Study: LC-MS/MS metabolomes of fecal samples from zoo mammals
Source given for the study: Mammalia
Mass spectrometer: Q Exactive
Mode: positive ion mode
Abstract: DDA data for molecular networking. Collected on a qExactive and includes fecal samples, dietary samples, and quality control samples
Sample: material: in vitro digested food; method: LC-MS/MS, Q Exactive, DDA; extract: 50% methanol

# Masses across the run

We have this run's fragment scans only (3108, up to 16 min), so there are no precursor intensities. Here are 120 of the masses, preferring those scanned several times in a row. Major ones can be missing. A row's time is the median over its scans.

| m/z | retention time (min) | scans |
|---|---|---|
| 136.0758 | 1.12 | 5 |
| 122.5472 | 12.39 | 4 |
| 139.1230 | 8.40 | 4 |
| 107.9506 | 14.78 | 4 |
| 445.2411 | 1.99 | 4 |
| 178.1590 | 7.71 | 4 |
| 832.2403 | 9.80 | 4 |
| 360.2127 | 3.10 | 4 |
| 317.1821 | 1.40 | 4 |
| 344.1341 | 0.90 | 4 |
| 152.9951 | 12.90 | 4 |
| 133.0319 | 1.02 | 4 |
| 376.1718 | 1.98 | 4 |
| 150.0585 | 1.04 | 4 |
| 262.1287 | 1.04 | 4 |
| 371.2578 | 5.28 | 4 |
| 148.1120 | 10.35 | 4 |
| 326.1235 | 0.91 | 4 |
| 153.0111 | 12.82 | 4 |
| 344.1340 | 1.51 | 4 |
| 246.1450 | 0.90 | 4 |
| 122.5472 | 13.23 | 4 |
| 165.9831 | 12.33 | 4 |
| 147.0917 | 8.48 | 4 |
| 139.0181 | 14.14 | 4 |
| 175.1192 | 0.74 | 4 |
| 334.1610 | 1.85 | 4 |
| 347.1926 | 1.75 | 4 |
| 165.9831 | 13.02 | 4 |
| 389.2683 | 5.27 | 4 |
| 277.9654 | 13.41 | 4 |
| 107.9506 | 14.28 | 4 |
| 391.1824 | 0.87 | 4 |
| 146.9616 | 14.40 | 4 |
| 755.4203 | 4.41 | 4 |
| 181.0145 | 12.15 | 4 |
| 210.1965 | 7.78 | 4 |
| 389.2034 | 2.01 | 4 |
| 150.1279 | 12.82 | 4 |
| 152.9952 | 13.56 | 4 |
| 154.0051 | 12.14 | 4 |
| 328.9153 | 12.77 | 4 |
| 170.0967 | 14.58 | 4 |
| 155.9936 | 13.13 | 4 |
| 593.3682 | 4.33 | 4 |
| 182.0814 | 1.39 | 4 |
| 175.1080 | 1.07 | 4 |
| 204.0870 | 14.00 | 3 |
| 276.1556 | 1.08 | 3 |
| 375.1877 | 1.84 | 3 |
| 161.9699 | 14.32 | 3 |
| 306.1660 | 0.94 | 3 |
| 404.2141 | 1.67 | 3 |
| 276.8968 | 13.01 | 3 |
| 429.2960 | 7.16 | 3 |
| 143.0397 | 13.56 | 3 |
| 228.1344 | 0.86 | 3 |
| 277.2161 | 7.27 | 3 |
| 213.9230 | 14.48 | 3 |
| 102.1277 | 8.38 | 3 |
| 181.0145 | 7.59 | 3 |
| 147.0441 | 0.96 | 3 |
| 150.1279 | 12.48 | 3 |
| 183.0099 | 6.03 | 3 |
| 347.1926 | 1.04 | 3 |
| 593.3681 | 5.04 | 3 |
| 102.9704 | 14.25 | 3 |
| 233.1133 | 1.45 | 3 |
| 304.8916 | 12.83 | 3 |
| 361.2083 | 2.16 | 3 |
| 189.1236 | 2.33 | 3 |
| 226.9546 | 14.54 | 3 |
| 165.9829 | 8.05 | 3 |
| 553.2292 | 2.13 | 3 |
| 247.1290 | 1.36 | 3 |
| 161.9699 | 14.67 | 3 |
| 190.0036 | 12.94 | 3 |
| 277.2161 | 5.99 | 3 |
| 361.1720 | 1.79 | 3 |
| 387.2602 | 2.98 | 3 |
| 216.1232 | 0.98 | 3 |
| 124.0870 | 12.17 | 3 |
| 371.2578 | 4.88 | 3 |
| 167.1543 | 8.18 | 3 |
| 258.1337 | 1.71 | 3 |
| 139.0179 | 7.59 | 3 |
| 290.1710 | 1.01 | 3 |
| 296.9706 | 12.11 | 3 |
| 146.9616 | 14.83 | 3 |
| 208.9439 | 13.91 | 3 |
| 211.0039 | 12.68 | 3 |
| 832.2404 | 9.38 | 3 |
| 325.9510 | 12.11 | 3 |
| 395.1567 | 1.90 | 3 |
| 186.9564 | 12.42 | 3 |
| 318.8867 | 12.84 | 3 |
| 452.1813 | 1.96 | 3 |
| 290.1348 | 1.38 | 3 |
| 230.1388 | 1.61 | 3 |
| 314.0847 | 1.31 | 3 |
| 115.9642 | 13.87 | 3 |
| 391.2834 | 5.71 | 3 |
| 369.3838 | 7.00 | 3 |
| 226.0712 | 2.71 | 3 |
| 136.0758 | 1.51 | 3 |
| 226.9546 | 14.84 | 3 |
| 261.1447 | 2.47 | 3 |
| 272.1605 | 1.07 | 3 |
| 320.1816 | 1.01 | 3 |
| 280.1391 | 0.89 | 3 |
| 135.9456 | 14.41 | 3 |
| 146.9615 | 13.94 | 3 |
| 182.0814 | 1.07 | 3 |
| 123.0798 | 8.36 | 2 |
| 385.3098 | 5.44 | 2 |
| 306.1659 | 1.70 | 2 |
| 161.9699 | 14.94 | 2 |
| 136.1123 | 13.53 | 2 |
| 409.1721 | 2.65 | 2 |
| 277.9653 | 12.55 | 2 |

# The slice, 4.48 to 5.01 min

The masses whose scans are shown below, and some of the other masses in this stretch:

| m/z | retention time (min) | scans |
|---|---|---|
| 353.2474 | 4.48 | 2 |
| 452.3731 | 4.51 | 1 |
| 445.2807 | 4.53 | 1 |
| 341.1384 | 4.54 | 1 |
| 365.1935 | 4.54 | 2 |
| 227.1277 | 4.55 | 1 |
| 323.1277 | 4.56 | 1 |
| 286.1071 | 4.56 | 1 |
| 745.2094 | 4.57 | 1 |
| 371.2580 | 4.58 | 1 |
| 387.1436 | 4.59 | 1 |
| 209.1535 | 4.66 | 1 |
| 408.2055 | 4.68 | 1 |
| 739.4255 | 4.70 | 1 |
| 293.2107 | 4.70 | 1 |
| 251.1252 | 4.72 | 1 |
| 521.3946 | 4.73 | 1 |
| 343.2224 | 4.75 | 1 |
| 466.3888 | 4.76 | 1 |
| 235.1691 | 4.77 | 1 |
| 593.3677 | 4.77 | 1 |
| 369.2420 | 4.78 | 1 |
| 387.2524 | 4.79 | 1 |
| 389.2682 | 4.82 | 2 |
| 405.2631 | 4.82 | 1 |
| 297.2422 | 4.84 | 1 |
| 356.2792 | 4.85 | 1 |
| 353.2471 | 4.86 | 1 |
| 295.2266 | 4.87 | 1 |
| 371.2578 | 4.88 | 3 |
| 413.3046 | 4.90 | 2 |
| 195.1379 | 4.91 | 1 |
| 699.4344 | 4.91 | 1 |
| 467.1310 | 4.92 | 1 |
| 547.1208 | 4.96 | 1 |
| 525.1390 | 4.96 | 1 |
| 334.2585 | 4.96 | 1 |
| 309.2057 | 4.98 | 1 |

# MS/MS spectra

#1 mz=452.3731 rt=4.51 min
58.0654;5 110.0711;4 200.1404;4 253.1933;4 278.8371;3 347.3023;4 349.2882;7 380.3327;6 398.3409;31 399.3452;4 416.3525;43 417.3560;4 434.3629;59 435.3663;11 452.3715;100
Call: Composition C27H50NO4+; not identified further. (p = 1.00). Class: Steroids and steroid derivatives.
Assigned peaks: 58.0654: C3H8N+; 349.2882: C26H37+; 398.3409: C27H44NO+ (3 H2O lost); 416.3525: C27H46NO2+ (2 H2O lost); 434.3629: C27H48NO3+ (H2O lost); 452.3715: C27H50NO4+ (precursor)

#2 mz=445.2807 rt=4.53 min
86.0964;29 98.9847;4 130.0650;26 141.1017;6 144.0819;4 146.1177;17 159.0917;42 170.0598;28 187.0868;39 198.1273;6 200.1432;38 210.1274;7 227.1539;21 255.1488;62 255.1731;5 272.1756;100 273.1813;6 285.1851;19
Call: Likely formula C24H36N4O4 ([M+H]+, ion C24H37N4O4+). (p = 0.97).
Assigned peaks: 86.0964: C5H12N+; 130.0650: C9H8N+; 141.1017: C7H13N2O+; 146.1177: C7H16NO2+; 159.0917: C10H11N2+; 170.0598: C11H8NO+; 187.0868: C11H11N2O+; 198.1273: C14H16N+; 200.1432: C14H18N+; 210.1274: C15H16N+; 227.1539: C15H19N2+; 255.1488: C16H19N2O+; 272.1756: C16H22N3O+; 285.1851: C19H25O2+

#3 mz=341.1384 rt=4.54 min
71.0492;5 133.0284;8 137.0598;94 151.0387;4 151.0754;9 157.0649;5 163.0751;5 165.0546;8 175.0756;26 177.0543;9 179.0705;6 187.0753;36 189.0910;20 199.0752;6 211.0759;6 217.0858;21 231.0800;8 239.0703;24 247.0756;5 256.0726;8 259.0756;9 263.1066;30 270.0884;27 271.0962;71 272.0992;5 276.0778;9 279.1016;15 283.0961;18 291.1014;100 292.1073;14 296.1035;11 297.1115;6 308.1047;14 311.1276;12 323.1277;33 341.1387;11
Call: Composition C20H21O5+; not identified further. (p = 1.00). Class: Furanoid lignans.
Assigned peaks: 71.0492: C4H7O+; 133.0284: C8H5O2+; 137.0598: C8H9O2+; 151.0387: C8H7O3+; 151.0754: C9H11O2+; 157.0649: C11H9O+; 163.0751: C10H11O2+; 165.0546: C9H9O3+; 175.0756: C11H11O2+; 177.0543: C10H9O3+; 179.0705: C10H11O3+; 187.0753: C12H11O2+; 189.0910: C12H13O2+; 199.0752: C13H11O2+; 211.0759: C14H11O2+; 217.0858: C13H13O3+; 231.0800: C17H11O+; 239.0703: C15H11O3+; 247.0756: C17H11O2+; 259.0756: C18H11O2+; 263.1066: C18H15O2+ (C2H6O3 lost); 270.0884: C16H14O4+•; 271.0962: C16H15O4+ (C4H6O lost); 279.1016: C18H15O3+ (C2H6O2 lost); 283.0961: C17H15O4+ (C3H6O lost); 291.1014: C19H15O3+; 296.1035: C18H16O4+•; 297.1115: C18H17O4+ (C2H4O lost); 308.1047: C19H16O4+•; 311.1276: C19H19O4+ (CH2O lost); 323.1277: C20H19O4+ (H2O lost); 341.1387: C20H21O5+ (precursor)

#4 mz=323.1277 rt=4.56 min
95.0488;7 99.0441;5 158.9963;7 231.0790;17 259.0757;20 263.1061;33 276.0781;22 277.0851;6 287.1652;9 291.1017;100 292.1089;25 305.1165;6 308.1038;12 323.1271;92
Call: Composition C20H19O4+; not identified further. (p = 1.00).
Assigned peaks: 95.0488: C6H7O+; 99.0441: C5H7O2+; 259.0757: C18H11O2+; 263.1061: C18H15O2+ (C2H4O2 lost); 276.0781: C18H12O3+•; 277.0851: C18H13O3+ (C2H6O lost); 291.1017: C19H15O3+ (CH4O lost); 292.1089: C19H16O3+•; 305.1165: C20H17O3+ (H2O lost); 308.1038: C19H16O4+•; 323.1271: C20H19O4+ (precursor)

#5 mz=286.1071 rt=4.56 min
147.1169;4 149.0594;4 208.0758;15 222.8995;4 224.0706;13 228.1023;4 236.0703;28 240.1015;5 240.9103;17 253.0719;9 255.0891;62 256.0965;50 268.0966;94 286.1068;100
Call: Likely formula C16H15NO4 ([M+H]+, ion C16H16NO4+). (p = 0.98).
Assigned peaks: 149.0594: C9H9O2+; 208.0758: C14H10NO+ (C2H6O3 lost); 224.0706: C14H10NO2+ (C2H6O2 lost); 228.1023: C14H14NO2+ (C2H2O2 lost); 236.0703: C15H10NO2+; 240.1015: C15H14NO2+ (CH2O2 lost); 255.0891: C15H13NO3+•; 256.0965: C15H14NO3+ (CH2O lost); 268.0966: C16H14NO3+ (H2O lost); 286.1068: C16H16NO4+ (precursor)

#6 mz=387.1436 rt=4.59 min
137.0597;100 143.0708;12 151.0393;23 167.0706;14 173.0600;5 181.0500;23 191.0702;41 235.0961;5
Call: Composition C21H23O7+; not identified further. (p = 1.00).
Assigned peaks: 137.0597: C8H9O2+; 143.0708: C7H11O3+; 151.0393: C8H7O3+; 167.0706: C9H11O3+; 173.0600: C11H9O2+; 181.0500: C9H9O4+; 191.0702: C11H11O3+; 235.0961: C13H15O4+

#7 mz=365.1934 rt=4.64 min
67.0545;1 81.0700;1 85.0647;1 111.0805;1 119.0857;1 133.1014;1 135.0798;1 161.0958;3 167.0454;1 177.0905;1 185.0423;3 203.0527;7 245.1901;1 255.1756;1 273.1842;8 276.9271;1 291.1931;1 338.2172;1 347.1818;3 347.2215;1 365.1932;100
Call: Tentative composition C18H30NaO6+. (p = 0.78).
Assigned peaks: 67.0545: C5H7+; 81.0700: C6H9+; 85.0647: C5H9O+; 111.0805: C7H11O+; 119.0857: C9H11+; 133.1014: C10H13+; 135.0798: C9H11O+; 161.0958: C11H13O+; 177.0905: C11H13O2+; 185.0423: C6H10NaO5+; 203.0527: C6H12NaO6+; 245.1901: C17H25O+; 273.1842: C18H25O2+; 291.1931: C16H28NaO3+ (C2H2O3 lost); 347.1818: C18H28NaO5+ (H2O lost); 365.1932: C18H30NaO6+ (precursor)

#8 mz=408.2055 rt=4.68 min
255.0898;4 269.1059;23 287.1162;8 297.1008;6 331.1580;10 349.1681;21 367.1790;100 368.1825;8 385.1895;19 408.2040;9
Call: Candidate ion formulas, none certain: C18H34NO7S+, score 0.10.

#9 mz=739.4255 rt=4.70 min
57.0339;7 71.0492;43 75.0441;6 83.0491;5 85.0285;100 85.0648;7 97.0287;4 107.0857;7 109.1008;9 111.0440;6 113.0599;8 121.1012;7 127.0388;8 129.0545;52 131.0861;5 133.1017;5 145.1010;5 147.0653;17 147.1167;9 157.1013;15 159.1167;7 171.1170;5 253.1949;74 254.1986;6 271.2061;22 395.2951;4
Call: [M+H]+ of C39H62O13; a weak lead is CC1OC(OC2C(OC3CCC4(C)C(=CCC5C4CCC4(C)C5CC5OC6(CCC(CO)CO6)C(C)C54)C3)OC(CO)C(O)C2O)C(O)C(O)C1O or something close to it. (p = 0.52). Class: Steroids and steroid derivatives.
Assigned peaks: 57.0339: C3H5O+; 71.0492: C4H7O+; 75.0441: C3H7O2+; 83.0491: C5H7O+; 85.0285: C4H5O2+; 85.0648: C5H9O+; 97.0287: C5H5O2+; 107.0857: C8H11+; 109.1008: C8H13+; 111.0440: C6H7O2+; 113.0599: C6H9O2+; 121.1012: C9H13+; 127.0388: C6H7O3+; 129.0545: C6H9O3+; 131.0861: C10H11+; 133.1017: C10H13+; 145.1010: C11H13+; 147.0653: C6H11O4+; 147.1167: C11H15+; 157.1013: C12H13+; 159.1167: C12H15+; 171.1170: C13H15+; 253.1949: C19H25+; 271.2061: C19H27O+; 395.2951: C27H39O2+

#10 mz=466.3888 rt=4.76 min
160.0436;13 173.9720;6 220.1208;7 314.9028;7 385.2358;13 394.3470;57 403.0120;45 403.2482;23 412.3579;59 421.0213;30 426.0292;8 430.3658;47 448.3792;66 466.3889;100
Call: Composition C28H52NO4+; not identified further. A better scan would help confirm this.

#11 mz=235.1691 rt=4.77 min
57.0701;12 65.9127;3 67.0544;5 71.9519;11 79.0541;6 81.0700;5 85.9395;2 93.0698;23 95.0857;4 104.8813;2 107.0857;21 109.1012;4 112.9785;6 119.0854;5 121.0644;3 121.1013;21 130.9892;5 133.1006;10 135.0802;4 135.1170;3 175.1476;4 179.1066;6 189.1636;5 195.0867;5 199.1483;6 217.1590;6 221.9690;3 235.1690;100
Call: Composition C15H23O2+; not identified further. (p = 1.00).
Assigned peaks: 57.0701: C4H9+; 67.0544: C5H7+; 79.0541: C6H7+; 81.0700: C6H9+; 93.0698: C7H9+; 95.0857: C7H11+; 107.0857: C8H11+; 109.1012: C8H13+; 119.0854: C9H11+; 121.0644: C8H9O+; 121.1013: C9H13+; 133.1006: C10H13+; 135.0802: C9H11O+; 135.1170: C10H15+; 175.1476: C13H19+ (C2H4O2 lost); 179.1066: C11H15O2+ (C4H8 lost); 189.1636: C14H21+ (CH2O2 lost); 199.1483: C15H19+ (2 H2O lost); 217.1590: C15H21O+ (H2O lost); 235.1690: C15H23O2+ (precursor)

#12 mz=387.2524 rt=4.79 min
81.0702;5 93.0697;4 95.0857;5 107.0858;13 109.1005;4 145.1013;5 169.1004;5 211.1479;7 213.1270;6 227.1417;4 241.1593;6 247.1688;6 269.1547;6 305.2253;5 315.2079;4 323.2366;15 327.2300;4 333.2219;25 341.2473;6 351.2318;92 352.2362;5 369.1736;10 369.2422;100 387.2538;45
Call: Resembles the [M+H-H2O]+ spectrum of 12-Ketolithocholic acid (CC(CCC(=O)O)C1CCC2C3CCC4CC(O)CCC4(C)C3CC(=O)C12C, m/z 373.2737); the precursor differs by +O -H2. Ion formula C24H35O4+. Probably CH2 oxidized to a carbonyl; the site is not known. Treat the relationship as a lead only.
Assigned peaks: 81.0702: C6H9+; 95.0857: C7H11+; 107.0858: C8H11+; 109.1005: C8H13+; 145.1013: C11H13+; 211.1479: C16H19+; 213.1270: C15H17O+; 241.1593: C17H21O+; 247.1688: C16H23O2+; 323.2366: C23H31O+ (CH2O2 + H2O lost); 333.2219: C24H29O+ (3 H2O lost); 341.2473: C23H33O2+ (CH2O2 lost); 351.2318: C24H31O2+ (2 H2O lost); 369.2422: C24H33O3+ (H2O lost); 387.2538: C24H35O4+ (precursor)

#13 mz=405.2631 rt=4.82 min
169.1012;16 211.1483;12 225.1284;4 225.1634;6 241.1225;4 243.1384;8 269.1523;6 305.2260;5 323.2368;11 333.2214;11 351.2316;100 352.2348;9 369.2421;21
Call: Likely formula C24H36O5 ([M+H]+, ion C24H37O5+). (p = 0.82). Class: Steroids and steroid derivatives.
Assigned peaks: 169.1012: C13H13+; 211.1483: C16H19+; 225.1634: C17H21+; 243.1384: C16H19O2+; 305.2260: C23H29+; 323.2368: C23H31O+; 333.2214: C24H29O+; 351.2316: C24H31O2+ (3 H2O lost); 369.2421: C24H33O3+ (2 H2O lost)
Ranked candidates for C24H36O5 [M+H]+: 7beta-hydroxy-3,12-dioxo-5beta-cholan-24-oate, CC(CCC(=O)O)C1CCC2C3C(O)CC4CC(=O)CCC4(C)C3CC(=O)C12C 8%; CC(CCC(=O)O)C1CC(=O)C2=C3CCC4CC(O)CCC4(C)C3CC(O)C21C 8%; none of these 84%

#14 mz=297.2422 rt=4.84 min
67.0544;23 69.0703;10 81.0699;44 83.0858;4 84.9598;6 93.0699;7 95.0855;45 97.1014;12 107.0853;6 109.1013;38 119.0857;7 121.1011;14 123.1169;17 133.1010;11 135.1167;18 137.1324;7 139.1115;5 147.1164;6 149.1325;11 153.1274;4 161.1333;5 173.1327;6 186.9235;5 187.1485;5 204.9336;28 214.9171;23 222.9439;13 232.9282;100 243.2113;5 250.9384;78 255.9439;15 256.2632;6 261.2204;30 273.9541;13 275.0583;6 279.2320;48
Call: Composition C18H33O3+; not identified further. (p = 0.97).
Assigned peaks: 67.0544: C5H7+; 69.0703: C5H9+; 81.0699: C6H9+; 83.0858: C6H11+; 93.0699: C7H9+; 95.0855: C7H11+; 97.1014: C7H13+; 107.0853: C8H11+; 109.1013: C8H13+; 119.0857: C9H11+; 121.1011: C9H13+; 123.1169: C9H15+; 133.1010: C10H13+; 135.1167: C10H15+; 137.1324: C10H17+; 139.1115: C9H15O+; 147.1164: C11H15+; 149.1325: C11H17+; 153.1274: C10H17O+; 161.1333: C12H17+; 243.2113: C18H27+ (3 H2O lost); 261.2204: C18H29O+ (2 H2O lost); 279.2320: C18H31O2+ (H2O lost)

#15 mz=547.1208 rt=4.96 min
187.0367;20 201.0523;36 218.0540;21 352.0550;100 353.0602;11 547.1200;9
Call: Likely formula C27H24O11 ([M+Na]+, ion C27H24NaO11+). This ion alone may not settle the call. (p = 0.76).
Assigned peaks: 187.0367: C9H8NaO3+; 201.0523: C10H10NaO3+; 218.0540: C10H11NaO4+•; 352.0550: C17H13NaO7+•; 547.1200: C27H24NaO11+ (precursor)

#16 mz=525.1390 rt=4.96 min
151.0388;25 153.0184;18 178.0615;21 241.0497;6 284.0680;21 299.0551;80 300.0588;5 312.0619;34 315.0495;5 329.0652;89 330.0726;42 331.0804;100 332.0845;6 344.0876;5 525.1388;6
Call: Comes out with scan 15, and together they fit one molecule, C27H24O11, as [M+Na]+ there and [M+H]+ here. So this ion is probably C27H25O11+.
Assigned peaks: 151.0388: C8H7O3+; 153.0184: C7H5O4+; 178.0615: C10H10O3+•; 241.0497: C14H9O4+; 284.0680: C16H12O5+•; 299.0551: C16H11O6+; 312.0619: C17H12O6+•; 315.0495: C16H11O7+; 329.0652: C17H13O7+; 330.0726: C17H14O7+•; 331.0804: C17H15O7+; 525.1388: C27H25O11+ (precursor)
Ranked candidates for C27H24O11 [M+H]+: COc1cc(C(=O)C(CO)Oc2c(OC)cc(-c3cc(=O)c4c(O)cc(O)cc4o3)cc2OC)ccc1O (in silico) 20%; none of these 80%

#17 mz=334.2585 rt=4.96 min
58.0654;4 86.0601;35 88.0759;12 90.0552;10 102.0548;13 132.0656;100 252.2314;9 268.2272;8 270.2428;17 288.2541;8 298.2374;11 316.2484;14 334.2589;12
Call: Likely formula C17H35NO5 ([M+H]+, ion C17H36NO5+). (p = 0.98).
Assigned peaks: 58.0654: C3H8N+; 86.0601: C4H8NO+; 88.0759: C4H10NO+; 90.0552: C3H8NO2+; 102.0548: C4H8NO2+; 132.0656: C5H10NO3+; 252.2314: C16H30NO+; 268.2272: C16H30NO2+; 270.2428: C16H32NO2+ (CH2O2 + H2O lost); 288.2541: C16H34NO3+ (CH2O2 lost); 298.2374: C17H32NO3+ (2 H2O lost); 316.2484: C17H34NO4+ (H2O lost); 334.2589: C17H36NO5+ (precursor)

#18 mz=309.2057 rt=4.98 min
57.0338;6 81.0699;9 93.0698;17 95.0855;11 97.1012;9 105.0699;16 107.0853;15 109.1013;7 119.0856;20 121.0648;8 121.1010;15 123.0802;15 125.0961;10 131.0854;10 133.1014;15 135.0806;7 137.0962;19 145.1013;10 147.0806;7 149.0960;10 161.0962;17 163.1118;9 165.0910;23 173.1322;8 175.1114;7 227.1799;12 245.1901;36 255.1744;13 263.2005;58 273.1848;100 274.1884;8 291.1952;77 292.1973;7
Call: Composition C18H29O4+; not identified further. (p = 1.00).
Assigned peaks: 57.0338: C3H5O+; 81.0699: C6H9+; 93.0698: C7H9+; 95.0855: C7H11+; 97.1012: C7H13+; 105.0699: C8H9+; 107.0853: C8H11+; 109.1013: C8H13+; 119.0856: C9H11+; 121.0648: C8H9O+; 121.1010: C9H13+; 123.0802: C8H11O+; 125.0961: C8H13O+; 131.0854: C10H11+; 133.1014: C10H13+; 135.0806: C9H11O+; 137.0962: C9H13O+; 145.1013: C11H13+; 147.0806: C10H11O+; 149.0960: C10H13O+; 161.0962: C11H13O+; 163.1118: C11H15O+; 165.0910: C10H13O2+; 173.1322: C13H17+; 175.1114: C12H15O+; 227.1799: C17H23+; 245.1901: C17H25O+ (CH2O2 + H2O lost); 255.1744: C18H23O+ (3 H2O lost); 263.2005: C17H27O2+ (CH2O2 lost); 273.1848: C18H25O2+ (2 H2O lost); 291.1952: C18H27O3+ (H2O lost)

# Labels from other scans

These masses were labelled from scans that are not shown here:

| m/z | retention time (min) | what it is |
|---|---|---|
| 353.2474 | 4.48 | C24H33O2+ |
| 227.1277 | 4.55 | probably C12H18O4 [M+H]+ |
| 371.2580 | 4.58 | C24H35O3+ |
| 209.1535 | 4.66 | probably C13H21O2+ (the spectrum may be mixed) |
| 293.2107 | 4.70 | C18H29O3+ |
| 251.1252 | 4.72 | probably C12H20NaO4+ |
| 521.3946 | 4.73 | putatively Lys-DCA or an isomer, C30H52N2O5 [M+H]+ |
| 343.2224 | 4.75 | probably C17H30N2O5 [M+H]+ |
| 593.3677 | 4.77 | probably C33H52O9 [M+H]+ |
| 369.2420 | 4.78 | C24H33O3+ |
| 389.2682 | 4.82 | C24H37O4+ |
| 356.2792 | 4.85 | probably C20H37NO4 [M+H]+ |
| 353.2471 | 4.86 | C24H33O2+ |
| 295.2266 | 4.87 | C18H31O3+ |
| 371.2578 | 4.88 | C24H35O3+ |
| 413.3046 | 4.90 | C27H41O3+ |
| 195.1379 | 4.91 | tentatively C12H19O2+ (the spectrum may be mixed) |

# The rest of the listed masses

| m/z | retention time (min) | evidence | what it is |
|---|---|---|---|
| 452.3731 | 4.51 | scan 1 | C27H50NO4+ |
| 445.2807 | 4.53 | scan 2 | probably C24H36N4O4 [M+H]+ |
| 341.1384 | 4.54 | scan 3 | C20H21O5+ |
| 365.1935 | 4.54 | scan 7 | tentatively C18H30NaO6+ |
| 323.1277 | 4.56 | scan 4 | C20H19O4+ |
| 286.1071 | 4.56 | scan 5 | probably C16H15NO4 [M+H]+ |
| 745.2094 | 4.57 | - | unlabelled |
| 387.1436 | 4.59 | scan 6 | C21H23O7+ |
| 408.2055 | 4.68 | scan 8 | unlabelled |
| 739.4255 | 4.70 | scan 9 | tentatively CC1OC(OC2C(OC3CCC4(C)C(=CCC5C4CCC4(C)C5CC5OC6(CCC(CO)CO6)C(C)C54)C3)OC(CO)C(O)C2O)C(O)C(O)C1O or an isomer, C39H62O13 [M+H]+ |
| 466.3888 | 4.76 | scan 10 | probably C28H52NO4+ |
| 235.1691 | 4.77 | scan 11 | C15H23O2+ |
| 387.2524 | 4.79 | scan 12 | C24H35O4+ |
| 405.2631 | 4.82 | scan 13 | probably C24H36O5 [M+H]+ |
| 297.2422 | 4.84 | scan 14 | C18H33O3+ |
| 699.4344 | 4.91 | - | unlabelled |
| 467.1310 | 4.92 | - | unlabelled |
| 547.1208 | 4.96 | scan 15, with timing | probably [M+Na]+ of the molecule that gives 525.1390 (C27H24O11) |
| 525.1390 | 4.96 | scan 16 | probably C27H24O11 [M+H]+ |
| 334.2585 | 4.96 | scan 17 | probably C17H35NO5 [M+H]+ |
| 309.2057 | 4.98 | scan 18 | C18H29O4+ |

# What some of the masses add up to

- At 4.96 min, 2 masses probably come from one molecule, C27H24O11: 525.1390 [M+H]+ and 547.1208 [M+Na]+.